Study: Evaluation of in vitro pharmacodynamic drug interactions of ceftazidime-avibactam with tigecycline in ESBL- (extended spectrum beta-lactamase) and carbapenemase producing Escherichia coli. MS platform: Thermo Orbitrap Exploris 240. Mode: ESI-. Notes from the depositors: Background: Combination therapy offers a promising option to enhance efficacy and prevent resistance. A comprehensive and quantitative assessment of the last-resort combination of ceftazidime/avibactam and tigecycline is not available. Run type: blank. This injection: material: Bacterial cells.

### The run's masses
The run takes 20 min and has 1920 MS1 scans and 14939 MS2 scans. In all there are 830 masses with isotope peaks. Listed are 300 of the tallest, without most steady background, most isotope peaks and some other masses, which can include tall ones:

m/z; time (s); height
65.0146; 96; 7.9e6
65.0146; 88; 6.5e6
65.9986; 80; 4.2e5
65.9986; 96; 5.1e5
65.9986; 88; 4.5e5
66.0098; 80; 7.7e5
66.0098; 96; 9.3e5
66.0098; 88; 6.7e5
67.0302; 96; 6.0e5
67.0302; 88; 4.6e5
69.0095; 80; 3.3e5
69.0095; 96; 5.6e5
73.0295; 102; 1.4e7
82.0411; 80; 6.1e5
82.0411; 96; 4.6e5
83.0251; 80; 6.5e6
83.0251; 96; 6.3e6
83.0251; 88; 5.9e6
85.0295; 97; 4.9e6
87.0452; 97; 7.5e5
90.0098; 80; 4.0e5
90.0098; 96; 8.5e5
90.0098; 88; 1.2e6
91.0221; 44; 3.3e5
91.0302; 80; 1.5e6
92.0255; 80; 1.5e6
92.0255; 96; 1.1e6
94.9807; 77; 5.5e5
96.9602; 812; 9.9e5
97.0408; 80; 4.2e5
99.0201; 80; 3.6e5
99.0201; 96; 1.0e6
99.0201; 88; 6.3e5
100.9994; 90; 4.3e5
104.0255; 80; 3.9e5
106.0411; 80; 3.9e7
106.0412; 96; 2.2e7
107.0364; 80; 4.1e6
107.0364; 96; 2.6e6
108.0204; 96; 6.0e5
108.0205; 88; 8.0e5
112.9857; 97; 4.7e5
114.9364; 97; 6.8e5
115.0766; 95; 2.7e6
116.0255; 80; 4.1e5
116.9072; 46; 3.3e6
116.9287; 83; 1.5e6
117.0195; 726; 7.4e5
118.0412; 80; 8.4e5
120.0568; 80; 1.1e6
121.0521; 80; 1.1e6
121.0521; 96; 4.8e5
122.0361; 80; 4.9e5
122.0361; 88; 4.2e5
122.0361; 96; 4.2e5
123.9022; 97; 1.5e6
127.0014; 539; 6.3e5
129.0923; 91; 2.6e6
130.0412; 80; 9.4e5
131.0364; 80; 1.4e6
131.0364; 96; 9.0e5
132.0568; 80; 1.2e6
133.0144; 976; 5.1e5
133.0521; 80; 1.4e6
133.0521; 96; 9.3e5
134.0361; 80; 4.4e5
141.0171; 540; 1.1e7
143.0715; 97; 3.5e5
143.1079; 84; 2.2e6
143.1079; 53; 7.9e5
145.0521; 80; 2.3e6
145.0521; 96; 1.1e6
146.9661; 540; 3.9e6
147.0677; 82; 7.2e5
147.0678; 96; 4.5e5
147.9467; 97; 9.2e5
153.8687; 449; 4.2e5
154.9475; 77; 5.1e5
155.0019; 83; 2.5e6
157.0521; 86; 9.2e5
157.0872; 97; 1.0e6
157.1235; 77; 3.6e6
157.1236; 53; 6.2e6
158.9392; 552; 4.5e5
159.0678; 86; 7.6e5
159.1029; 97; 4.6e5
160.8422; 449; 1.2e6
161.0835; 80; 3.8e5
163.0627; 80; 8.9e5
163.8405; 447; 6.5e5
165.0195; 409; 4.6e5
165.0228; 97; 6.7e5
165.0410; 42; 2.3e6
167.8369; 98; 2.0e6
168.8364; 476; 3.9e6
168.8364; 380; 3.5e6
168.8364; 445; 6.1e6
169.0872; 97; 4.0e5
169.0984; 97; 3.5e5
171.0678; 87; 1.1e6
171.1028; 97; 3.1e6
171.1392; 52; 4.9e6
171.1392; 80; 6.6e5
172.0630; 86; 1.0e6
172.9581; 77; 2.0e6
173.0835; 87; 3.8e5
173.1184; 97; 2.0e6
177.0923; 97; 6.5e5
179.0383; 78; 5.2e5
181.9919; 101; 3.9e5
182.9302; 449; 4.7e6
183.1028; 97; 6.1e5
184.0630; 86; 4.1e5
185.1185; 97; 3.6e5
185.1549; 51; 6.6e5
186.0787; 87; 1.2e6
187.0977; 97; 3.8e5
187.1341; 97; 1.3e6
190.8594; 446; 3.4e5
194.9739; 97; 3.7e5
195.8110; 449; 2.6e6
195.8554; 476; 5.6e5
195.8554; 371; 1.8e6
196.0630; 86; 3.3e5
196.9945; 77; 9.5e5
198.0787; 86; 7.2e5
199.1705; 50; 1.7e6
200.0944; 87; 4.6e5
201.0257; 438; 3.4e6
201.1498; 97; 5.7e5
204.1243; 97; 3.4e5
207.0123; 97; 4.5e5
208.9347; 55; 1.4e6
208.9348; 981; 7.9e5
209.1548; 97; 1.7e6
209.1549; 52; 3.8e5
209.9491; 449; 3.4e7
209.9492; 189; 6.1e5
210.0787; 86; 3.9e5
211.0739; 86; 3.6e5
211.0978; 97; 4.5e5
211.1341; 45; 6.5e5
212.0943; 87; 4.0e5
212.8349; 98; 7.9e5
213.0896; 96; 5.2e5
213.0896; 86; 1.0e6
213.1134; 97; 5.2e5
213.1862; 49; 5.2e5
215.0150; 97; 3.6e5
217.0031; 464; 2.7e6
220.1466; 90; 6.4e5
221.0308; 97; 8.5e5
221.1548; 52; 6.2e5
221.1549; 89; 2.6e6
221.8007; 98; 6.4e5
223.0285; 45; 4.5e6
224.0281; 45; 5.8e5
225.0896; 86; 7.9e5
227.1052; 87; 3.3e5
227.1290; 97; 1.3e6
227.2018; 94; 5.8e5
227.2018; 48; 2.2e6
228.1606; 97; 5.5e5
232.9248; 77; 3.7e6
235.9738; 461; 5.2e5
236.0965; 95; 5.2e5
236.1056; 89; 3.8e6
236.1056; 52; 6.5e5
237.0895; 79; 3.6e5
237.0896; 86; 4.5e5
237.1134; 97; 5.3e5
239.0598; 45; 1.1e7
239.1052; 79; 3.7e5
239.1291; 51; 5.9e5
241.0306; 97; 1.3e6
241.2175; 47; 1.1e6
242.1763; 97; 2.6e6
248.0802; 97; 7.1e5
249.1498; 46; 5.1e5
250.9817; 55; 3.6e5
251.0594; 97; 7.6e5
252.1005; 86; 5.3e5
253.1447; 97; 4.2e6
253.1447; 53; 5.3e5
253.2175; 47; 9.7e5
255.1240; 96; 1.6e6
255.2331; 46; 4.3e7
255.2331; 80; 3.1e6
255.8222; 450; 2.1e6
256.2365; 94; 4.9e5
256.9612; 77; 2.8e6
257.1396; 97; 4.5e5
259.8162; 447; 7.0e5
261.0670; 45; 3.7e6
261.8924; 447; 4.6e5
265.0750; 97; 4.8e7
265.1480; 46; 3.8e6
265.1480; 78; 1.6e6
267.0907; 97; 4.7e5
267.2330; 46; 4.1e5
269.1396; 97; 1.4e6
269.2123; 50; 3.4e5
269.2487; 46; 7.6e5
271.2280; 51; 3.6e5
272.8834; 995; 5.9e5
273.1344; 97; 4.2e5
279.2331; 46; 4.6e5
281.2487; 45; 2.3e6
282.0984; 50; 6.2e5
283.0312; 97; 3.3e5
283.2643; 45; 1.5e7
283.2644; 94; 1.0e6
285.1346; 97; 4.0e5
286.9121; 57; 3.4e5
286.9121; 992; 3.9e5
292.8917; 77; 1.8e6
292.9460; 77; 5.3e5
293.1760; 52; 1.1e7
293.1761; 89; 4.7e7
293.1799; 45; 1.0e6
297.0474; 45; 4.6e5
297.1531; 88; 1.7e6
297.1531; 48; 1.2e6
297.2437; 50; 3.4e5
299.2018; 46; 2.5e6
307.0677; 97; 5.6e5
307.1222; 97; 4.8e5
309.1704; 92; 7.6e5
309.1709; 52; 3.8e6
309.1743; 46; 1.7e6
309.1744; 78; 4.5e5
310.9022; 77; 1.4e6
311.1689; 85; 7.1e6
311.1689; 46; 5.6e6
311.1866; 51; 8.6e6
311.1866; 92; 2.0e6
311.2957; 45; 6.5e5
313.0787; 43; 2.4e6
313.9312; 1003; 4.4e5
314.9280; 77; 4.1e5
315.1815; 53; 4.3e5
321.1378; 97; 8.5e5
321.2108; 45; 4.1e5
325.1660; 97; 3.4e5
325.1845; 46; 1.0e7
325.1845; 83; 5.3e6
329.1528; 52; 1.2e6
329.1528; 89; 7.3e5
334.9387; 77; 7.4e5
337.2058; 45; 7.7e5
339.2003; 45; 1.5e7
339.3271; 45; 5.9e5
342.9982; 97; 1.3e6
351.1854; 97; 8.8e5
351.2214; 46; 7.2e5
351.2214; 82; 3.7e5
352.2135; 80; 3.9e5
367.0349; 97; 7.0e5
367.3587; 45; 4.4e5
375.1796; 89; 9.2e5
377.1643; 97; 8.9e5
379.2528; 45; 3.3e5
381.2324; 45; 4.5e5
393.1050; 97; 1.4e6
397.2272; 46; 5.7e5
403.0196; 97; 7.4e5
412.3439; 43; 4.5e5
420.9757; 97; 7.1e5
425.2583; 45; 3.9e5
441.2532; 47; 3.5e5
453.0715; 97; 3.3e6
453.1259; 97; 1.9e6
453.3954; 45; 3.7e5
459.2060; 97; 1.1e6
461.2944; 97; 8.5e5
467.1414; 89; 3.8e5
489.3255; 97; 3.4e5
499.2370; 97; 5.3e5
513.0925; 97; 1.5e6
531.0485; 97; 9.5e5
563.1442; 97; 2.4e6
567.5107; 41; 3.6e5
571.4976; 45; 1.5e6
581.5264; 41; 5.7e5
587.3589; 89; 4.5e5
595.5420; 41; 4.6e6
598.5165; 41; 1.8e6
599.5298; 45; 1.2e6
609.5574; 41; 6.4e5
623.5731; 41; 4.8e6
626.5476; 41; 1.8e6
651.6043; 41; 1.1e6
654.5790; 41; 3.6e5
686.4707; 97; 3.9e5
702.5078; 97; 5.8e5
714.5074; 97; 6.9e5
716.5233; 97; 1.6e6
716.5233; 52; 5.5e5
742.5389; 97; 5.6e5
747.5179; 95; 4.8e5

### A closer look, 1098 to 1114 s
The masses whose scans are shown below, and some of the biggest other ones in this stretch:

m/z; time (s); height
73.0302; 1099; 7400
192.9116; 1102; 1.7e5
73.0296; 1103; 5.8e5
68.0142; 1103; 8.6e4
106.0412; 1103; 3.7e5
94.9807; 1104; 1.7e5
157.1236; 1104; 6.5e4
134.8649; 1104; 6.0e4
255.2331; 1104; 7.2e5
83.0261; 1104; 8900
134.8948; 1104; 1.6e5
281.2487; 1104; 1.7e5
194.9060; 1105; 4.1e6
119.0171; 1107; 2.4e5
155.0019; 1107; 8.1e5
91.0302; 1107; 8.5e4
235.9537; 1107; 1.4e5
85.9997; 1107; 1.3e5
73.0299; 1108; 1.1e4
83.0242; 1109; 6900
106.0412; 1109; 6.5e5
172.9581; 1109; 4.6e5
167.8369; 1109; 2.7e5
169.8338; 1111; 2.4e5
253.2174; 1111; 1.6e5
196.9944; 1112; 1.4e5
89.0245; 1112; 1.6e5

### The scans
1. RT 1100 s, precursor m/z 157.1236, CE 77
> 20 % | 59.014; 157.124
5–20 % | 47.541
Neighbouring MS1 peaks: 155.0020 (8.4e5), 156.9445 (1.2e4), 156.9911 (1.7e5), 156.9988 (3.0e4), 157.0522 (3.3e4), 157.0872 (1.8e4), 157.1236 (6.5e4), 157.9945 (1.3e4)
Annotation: Likely formula C9H18O2 ([M-H]-, ion C9H17O2-). This scan alone may not settle the call. Confidence 0.75. The spectrum may be mixed.
Annotated peaks: 59.014: C2H3O2- (loss of C7H14); 157.124: C9H17O2- precursor
Candidates for C9H18O2 [M-H]-, with the chance of each: Heptyl acetate, CCCCCCCOC(C)=O 26%; other 74%

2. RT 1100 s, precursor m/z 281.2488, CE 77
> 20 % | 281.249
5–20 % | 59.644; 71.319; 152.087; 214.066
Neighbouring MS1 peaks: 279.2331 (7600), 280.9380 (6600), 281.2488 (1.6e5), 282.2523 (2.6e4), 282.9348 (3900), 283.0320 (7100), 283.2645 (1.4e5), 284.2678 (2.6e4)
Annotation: Tentative composition C18H33O2-. This scan alone may not settle the call.

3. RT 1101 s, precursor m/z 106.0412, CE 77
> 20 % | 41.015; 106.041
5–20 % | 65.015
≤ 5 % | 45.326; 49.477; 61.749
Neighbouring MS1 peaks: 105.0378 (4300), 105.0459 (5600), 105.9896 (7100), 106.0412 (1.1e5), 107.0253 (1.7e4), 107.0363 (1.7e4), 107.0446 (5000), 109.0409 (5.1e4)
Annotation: Likely formula C5H5N3 ([M-H]-, ion C5H4N3-). Confidence 0.89.
Annotated peaks: 65.015: C3HN2- (loss of C2H3N); 106.041: C5H4N3- precursor
Candidates for C5H5N3 [M-H]-, with the chance of each: 5-ethynyl-1H-imidazol-2-amine, C#Cc1cnc(N)[nH]1 10%; CC(CC#N)=NC#N (in silico) 4%; other 86%

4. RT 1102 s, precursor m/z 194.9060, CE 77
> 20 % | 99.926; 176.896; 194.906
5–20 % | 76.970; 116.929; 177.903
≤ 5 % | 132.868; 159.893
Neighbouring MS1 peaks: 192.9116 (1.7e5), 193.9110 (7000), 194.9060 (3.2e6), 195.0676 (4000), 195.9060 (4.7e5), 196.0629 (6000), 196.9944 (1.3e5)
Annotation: Reads as inorganic or metal-containing ion. Confidence 0.80.

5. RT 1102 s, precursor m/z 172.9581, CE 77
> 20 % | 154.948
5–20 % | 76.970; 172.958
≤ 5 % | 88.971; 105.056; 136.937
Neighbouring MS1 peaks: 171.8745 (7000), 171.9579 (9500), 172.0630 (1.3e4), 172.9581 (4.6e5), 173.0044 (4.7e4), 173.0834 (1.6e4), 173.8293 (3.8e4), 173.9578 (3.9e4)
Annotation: Tentative composition C2H5O5S2-. This scan alone may not settle the call. Confidence 0.81.
Annotated peaks: 76.970: CHO2S- (loss of CH4O3S); 154.948: C2H3O4S2- (loss of H2O); 172.958: C2H5O5S2- precursor

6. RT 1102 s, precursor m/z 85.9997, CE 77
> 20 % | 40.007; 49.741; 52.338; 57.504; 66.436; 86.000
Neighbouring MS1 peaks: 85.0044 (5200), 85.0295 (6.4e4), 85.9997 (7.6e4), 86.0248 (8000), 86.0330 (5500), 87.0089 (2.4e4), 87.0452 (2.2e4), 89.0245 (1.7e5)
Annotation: The ion is CN3O2-. This scan alone may not settle the call.

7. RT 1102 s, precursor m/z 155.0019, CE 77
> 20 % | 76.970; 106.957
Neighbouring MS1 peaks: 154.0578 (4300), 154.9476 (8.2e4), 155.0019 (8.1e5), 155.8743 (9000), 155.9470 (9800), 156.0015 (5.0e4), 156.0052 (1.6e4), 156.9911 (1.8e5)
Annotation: Tentative composition C3H7O5S-. This scan alone may not settle the call. Confidence 0.90.
Annotated peaks: 76.970: CHO2S- (loss of C2H6O3)
Candidates for C3H8O5S [M-H]-, with the chance of each: methyl 2,2-dihydroxyethanesulfonate, COS(=O)(=O)CC(O)O 7%; 2-hydroxypropan-2-yl hydrogen sulfate, CC(C)(O)OS(=O)(=O)O 3%; other 90%

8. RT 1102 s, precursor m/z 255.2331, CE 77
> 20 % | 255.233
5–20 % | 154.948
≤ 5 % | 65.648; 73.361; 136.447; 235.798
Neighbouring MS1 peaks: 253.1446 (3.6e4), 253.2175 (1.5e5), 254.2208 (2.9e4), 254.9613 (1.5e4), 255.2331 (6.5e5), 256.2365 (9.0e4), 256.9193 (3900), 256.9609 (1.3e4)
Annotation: The ion is C16H31O2-. This scan alone may not settle the call.

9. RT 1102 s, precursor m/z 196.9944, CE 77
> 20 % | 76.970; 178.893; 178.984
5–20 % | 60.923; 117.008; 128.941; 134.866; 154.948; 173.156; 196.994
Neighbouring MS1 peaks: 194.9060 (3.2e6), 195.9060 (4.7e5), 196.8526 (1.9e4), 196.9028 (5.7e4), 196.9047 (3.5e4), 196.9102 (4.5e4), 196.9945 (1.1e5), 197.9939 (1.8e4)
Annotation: Reads as inorganic or metal-containing ion. This scan alone may not settle the call. Confidence 0.78. The spectrum may be mixed.

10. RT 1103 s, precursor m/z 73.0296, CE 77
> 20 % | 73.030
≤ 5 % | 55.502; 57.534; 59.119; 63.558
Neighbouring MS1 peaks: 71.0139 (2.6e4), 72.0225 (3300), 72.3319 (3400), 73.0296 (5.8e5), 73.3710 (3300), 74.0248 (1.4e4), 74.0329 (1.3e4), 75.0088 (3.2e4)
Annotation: Tentative composition C3H5O2-. This scan alone may not settle the call.

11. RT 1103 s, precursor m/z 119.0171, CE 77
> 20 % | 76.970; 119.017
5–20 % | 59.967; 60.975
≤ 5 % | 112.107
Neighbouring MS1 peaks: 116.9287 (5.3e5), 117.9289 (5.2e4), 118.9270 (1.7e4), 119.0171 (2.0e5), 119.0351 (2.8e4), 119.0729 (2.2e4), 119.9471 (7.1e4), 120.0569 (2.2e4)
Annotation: Tentative composition C4H7O2S-. Confidence 0.51.
Annotated peaks: 60.975: CHOS- (loss of C3H6O); 76.970: CHO2S- (loss of C3H6); 119.017: C4H7O2S- precursor

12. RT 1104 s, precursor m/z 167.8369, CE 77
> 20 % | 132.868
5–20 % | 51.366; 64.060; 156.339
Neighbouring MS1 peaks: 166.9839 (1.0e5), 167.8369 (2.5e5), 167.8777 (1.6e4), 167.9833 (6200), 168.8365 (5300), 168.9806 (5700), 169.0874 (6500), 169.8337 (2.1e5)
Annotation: Reads as inorganic or metal-containing ion. This scan alone may not settle the call. Confidence 0.78.

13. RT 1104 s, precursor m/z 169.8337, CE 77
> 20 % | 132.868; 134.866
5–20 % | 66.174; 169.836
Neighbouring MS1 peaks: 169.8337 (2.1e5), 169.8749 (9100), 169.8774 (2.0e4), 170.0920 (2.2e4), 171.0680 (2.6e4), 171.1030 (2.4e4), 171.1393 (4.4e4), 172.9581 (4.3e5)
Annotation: Reads as inorganic or metal-containing ion. This scan alone may not settle the call. Confidence 0.78.

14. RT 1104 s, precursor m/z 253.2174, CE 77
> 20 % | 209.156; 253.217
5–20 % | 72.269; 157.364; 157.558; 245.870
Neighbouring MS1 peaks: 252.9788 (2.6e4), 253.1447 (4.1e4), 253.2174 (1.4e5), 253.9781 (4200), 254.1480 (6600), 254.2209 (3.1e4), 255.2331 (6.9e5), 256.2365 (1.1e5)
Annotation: The ion is C16H29O2-. This scan alone may not settle the call.

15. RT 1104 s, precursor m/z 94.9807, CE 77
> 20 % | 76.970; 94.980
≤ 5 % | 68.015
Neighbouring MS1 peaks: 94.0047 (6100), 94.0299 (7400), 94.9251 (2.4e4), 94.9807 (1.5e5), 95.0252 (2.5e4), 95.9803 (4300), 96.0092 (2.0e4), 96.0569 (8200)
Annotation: Likely formula CH4O3S ([M-H]-, ion CH3O3S-). This scan alone may not settle the call. Confidence 0.78.
Annotated peaks: 76.970: CHO2S- (loss of H2O); 94.980: CH3O3S- precursor
Candidates for CH4O3S [M-H]-, with the chance of each: Methanesulfonic acid, CS(=O)(=O)O 29%; C=S(=O)(O)O 5%; hydroxymethanesulfinic acid, O=S(O)CO 3%; other 63%

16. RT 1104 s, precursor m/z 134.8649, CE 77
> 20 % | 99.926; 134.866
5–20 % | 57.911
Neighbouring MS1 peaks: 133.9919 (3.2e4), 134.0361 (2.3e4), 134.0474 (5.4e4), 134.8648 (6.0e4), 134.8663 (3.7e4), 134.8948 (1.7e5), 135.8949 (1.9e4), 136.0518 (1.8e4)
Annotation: Reads as inorganic or metal-containing ion. This scan alone may not settle the call. Confidence 0.78. The spectrum may be mixed.

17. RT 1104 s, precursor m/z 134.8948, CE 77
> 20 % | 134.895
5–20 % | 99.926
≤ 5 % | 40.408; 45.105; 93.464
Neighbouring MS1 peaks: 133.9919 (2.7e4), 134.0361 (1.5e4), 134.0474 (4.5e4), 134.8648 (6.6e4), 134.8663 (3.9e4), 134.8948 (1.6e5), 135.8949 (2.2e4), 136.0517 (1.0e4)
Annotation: Reads as inorganic or metal-containing ion. This scan alone may not settle the call. Confidence 0.78.

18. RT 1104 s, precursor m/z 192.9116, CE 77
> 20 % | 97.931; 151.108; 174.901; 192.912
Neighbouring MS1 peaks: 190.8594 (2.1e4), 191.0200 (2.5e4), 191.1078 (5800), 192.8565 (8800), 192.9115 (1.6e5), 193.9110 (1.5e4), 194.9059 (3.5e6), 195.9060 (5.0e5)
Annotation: Reads as inorganic or metal-containing ion. This scan alone may not settle the call. Confidence 0.78.

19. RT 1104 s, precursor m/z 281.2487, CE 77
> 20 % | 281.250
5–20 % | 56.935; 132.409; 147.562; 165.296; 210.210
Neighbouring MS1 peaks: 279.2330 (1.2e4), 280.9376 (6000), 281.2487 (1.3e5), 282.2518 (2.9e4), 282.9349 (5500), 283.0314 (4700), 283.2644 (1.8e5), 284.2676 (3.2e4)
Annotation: The ion is C18H33O2-. This scan alone may not settle the call.

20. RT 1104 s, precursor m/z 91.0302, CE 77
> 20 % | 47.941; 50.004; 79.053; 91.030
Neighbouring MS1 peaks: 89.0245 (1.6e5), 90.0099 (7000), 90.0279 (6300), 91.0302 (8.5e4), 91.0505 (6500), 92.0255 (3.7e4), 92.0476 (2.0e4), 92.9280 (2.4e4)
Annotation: The ion is C5H3N2-. This scan alone may not settle the call.

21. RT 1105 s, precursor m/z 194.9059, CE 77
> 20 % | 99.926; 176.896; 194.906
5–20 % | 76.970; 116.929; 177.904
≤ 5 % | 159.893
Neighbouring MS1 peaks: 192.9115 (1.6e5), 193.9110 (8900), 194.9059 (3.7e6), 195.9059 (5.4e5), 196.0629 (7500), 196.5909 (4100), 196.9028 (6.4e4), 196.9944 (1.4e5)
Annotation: Reads as inorganic or metal-containing ion. Confidence 0.80.

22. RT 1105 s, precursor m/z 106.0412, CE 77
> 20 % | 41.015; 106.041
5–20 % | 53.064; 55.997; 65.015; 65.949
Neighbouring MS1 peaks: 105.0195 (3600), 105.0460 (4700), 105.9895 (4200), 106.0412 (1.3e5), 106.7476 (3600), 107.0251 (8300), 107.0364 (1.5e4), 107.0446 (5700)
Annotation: Likely formula C5H5N3 ([M-H]-, ion C5H4N3-). This scan alone may not settle the call. Confidence 0.91.
Annotated peaks: 65.015: C3HN2- (loss of C2H3N); 106.041: C5H4N3- precursor
Candidates for C5H5N3 [M-H]-, with the chance of each: 5-methyl-1H-pyrazole-3-carbonitrile, Cc1cc(C#N)n[nH]1 4%; 5-methyl-1H-imidazole-4-carbonitrile, Cc1[nH]cnc1C#N 4%; 5-methyl-1H-pyrazole-4-carbonitrile, Cc1[nH]ncc1C#N 3%; other 89%

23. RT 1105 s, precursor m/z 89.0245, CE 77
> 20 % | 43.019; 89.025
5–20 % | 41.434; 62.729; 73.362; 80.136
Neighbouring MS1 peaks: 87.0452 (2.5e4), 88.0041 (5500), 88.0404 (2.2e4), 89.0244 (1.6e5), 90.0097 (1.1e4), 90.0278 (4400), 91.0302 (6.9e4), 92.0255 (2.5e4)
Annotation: The ion is C3H5O3-. This scan alone may not settle the call.

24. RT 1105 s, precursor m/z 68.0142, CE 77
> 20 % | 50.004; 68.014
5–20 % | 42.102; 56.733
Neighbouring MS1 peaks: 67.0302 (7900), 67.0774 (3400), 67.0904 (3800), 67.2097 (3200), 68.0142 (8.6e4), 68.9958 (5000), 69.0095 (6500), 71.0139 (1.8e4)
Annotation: Likely formula C3H3NO ([M-H]-, ion C3H2NO-). This scan alone may not settle the call. Confidence 0.86.
Annotated peaks: 50.004: C3N- (loss of H2O); 68.014: C3H2NO- precursor

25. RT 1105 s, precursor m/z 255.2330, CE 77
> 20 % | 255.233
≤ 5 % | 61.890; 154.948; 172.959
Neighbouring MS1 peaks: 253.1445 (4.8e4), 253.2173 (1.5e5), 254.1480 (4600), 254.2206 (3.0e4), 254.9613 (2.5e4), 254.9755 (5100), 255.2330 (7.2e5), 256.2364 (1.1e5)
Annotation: The ion is C16H31O2-. This scan alone may not settle the call.

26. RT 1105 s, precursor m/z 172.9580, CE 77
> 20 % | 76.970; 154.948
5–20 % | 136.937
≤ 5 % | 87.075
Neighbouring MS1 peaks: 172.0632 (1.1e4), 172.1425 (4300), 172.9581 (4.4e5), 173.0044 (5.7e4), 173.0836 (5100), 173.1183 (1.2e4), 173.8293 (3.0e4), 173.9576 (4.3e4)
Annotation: Tentative composition C2H5O5S2-. This scan alone may not settle the call. Confidence 0.81.
Annotated peaks: 76.970: CHO2S- (loss of CH4O3S); 136.937: C2HO3S2- (loss of 2 H2O); 154.948: C2H3O4S2- (loss of H2O)

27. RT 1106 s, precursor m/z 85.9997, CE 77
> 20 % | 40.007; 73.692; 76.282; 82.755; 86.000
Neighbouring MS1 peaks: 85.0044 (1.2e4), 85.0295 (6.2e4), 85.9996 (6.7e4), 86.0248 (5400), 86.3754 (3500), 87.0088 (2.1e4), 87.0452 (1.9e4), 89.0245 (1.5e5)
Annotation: The ion is CN3O2-. This scan alone may not settle the call.

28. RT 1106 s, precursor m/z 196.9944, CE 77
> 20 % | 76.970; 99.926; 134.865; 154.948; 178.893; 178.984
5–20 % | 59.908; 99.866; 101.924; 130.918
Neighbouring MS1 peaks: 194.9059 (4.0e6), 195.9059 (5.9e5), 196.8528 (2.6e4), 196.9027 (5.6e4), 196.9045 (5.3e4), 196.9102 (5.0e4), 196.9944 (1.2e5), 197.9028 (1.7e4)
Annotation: Reads as inorganic or metal-containing ion. Confidence 0.80. The spectrum may be mixed.

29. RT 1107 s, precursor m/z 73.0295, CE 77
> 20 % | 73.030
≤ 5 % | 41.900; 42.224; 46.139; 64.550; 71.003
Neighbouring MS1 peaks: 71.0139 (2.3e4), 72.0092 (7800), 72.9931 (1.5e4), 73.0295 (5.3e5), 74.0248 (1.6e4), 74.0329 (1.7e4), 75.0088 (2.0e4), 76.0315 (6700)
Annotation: The ion is C3H5O2-. This scan alone may not settle the call.

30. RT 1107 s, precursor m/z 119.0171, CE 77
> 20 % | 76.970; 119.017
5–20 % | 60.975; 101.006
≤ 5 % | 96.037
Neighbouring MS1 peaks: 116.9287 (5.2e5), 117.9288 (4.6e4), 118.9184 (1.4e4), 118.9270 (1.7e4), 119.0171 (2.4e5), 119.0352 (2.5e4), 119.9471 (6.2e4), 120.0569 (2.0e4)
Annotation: Tentative composition C4H7O2S-. Confidence 0.51. Class: Sulfonyls.
Annotated peaks: 60.975: CHOS- (loss of C3H6O); 76.970: CHO2S- (loss of C3H6); 101.006: C4H5OS- (loss of H2O); 119.017: C4H7O2S- precursor

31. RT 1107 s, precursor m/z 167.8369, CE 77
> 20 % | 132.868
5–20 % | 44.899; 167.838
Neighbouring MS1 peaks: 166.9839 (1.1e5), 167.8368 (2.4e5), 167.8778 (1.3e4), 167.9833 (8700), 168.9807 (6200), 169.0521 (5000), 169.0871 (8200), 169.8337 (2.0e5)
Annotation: Reads as inorganic or metal-containing ion. This scan alone may not settle the call. Confidence 0.78.

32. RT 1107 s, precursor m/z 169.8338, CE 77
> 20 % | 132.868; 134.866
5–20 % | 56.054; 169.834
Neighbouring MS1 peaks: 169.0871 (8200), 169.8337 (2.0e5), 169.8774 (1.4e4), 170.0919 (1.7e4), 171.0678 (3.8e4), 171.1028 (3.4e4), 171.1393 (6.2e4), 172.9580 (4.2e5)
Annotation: Reads as inorganic or metal-containing ion. This scan alone may not settle the call. Confidence 0.78.

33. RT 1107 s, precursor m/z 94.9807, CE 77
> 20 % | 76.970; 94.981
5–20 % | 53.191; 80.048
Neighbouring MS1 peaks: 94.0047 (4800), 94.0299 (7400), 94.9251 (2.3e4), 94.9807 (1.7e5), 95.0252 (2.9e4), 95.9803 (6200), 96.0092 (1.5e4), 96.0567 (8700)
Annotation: The ion is CH3O3S-. This scan alone may not settle the call. Confidence 0.94.
Annotated peaks: 76.970: CHO2S- (loss of H2O); 94.981: CH3O3S- precursor
Candidates for CH4O3S [M-H]-, with the chance of each: Methanesulfonic acid, CS(=O)(=O)O 23%; C=S(=O)(O)O 4%; other 73%

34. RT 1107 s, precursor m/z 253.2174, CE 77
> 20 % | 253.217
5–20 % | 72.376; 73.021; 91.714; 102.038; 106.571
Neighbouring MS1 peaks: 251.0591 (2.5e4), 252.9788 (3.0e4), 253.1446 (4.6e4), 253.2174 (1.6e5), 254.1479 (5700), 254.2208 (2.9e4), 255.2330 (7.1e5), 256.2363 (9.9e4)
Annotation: The ion is C16H29O2-. This scan alone may not settle the call.

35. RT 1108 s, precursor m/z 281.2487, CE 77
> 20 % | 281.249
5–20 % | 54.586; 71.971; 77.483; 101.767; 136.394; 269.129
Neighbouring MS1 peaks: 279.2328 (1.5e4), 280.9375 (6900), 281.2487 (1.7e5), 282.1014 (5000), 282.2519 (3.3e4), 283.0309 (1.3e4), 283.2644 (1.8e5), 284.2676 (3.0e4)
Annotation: The ion is C18H33O2-. This scan alone may not settle the call.

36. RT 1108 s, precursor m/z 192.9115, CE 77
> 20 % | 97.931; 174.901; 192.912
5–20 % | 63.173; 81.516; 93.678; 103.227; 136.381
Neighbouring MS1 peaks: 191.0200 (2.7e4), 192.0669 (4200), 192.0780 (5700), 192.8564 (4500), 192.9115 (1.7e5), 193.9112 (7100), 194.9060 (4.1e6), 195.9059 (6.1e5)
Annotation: Reads as inorganic or metal-containing ion. This scan alone may not settle the call. Confidence 0.78.

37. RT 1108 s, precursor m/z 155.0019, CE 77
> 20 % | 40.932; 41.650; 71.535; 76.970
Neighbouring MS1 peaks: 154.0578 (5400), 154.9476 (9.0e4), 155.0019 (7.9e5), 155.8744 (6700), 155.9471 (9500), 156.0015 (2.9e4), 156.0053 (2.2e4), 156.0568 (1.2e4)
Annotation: Tentative composition C3H7O5S-. This scan alone may not settle the call.

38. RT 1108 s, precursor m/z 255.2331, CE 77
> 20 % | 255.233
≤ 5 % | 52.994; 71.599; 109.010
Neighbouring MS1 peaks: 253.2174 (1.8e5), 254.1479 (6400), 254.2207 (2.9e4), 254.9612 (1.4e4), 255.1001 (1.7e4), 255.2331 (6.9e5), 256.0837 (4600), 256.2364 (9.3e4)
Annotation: Tentative composition C16H31O2-. This scan alone may not settle the call.

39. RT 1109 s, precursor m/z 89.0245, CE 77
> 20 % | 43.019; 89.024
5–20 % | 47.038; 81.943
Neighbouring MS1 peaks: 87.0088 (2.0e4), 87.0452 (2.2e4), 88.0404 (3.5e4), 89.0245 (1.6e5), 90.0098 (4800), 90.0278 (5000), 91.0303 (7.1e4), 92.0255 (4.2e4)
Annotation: Tentative composition C3H5O3-. Confidence 0.89.
Annotated peaks: 43.019: C2H3O- (loss of CH2O2); 89.024: C3H5O3- precursor

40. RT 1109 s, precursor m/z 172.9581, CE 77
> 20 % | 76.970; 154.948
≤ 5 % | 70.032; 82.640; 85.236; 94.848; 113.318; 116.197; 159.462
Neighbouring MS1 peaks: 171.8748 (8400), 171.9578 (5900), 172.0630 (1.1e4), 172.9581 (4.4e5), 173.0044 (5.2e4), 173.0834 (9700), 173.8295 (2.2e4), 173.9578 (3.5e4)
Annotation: Tentative composition C2H5O5S2-. Confidence 0.64.
Annotated peaks: 76.970: CHO2S- (loss of CH4O3S); 154.948: C2H3O4S2- (loss of H2O)

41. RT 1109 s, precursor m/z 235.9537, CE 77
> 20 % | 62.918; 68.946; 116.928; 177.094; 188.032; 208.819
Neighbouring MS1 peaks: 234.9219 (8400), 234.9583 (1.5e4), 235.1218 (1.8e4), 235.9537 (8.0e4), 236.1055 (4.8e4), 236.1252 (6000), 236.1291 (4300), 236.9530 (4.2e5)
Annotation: Reads as inorganic or metal-containing ion. Confidence 0.65.

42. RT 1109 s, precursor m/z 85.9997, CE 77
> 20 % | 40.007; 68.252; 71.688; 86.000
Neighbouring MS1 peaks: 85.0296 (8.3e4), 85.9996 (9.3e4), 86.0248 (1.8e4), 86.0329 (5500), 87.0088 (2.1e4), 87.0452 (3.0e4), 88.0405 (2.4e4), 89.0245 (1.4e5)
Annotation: The ion is CN3O2-. This scan alone may not settle the call.

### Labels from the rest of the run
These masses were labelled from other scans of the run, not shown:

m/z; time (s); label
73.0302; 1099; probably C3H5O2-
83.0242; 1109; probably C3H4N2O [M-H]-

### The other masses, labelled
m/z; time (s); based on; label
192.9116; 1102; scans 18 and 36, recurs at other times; probably an inorganic or metal-containing ion (perhaps background, or a peak's tail)
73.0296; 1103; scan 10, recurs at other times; tentatively C3H5O2- (perhaps background, or a peak's tail)
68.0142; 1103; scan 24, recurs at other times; probably C3H3NO [M-H]- (perhaps background, or a peak's tail)
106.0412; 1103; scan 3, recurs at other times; probably C5H5N3 [M-H]- (perhaps background, or a peak's tail)
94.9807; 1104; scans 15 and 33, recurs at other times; probably CH4O3S [M-H]- (perhaps background, or a peak's tail)
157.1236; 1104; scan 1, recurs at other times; probably C9H18O2 [M-H]- (the spectrum may be mixed) (perhaps background, or a peak's tail)
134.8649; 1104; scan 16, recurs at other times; probably an inorganic or metal-containing ion (perhaps background, or a peak's tail)
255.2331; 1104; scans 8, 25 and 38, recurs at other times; probably C16H31O2- (perhaps background, or a peak's tail)
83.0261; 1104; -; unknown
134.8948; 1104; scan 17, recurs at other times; probably an inorganic or metal-containing ion (perhaps background, or a peak's tail)
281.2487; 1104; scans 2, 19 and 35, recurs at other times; tentatively C18H33O2- (perhaps background, or a peak's tail)
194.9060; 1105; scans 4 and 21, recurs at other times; probably an inorganic or metal-containing ion (perhaps background, or a peak's tail)
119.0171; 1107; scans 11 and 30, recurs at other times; tentatively C4H7O2S- (perhaps background, or a peak's tail)
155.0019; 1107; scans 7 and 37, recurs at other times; tentatively C3H7O5S- (perhaps background, or a peak's tail)
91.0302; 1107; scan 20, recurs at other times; probably C5H3N2- (perhaps background, or a peak's tail)
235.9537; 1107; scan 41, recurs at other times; probably an inorganic or metal-containing ion (perhaps background, or a peak's tail)
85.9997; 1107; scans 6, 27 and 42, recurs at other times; probably CN3O2- (perhaps background, or a peak's tail)
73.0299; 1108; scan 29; probably C3H5O2-
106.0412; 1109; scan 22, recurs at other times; probably C5H5N3 [M-H]- (perhaps background, or a peak's tail)
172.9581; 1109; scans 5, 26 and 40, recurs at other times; tentatively C2H5O5S2- (perhaps background, or a peak's tail)
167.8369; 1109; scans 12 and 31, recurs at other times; probably an inorganic or metal-containing ion (perhaps background, or a peak's tail)
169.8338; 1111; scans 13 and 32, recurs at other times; probably an inorganic or metal-containing ion (perhaps background, or a peak's tail)
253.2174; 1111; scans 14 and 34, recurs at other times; probably C16H29O2- (perhaps background, or a peak's tail)
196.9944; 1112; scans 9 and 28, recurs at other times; probably an inorganic or metal-containing ion (perhaps background, or a peak's tail)
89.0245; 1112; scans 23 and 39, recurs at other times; probably C3H5O3- (perhaps background, or a peak's tail)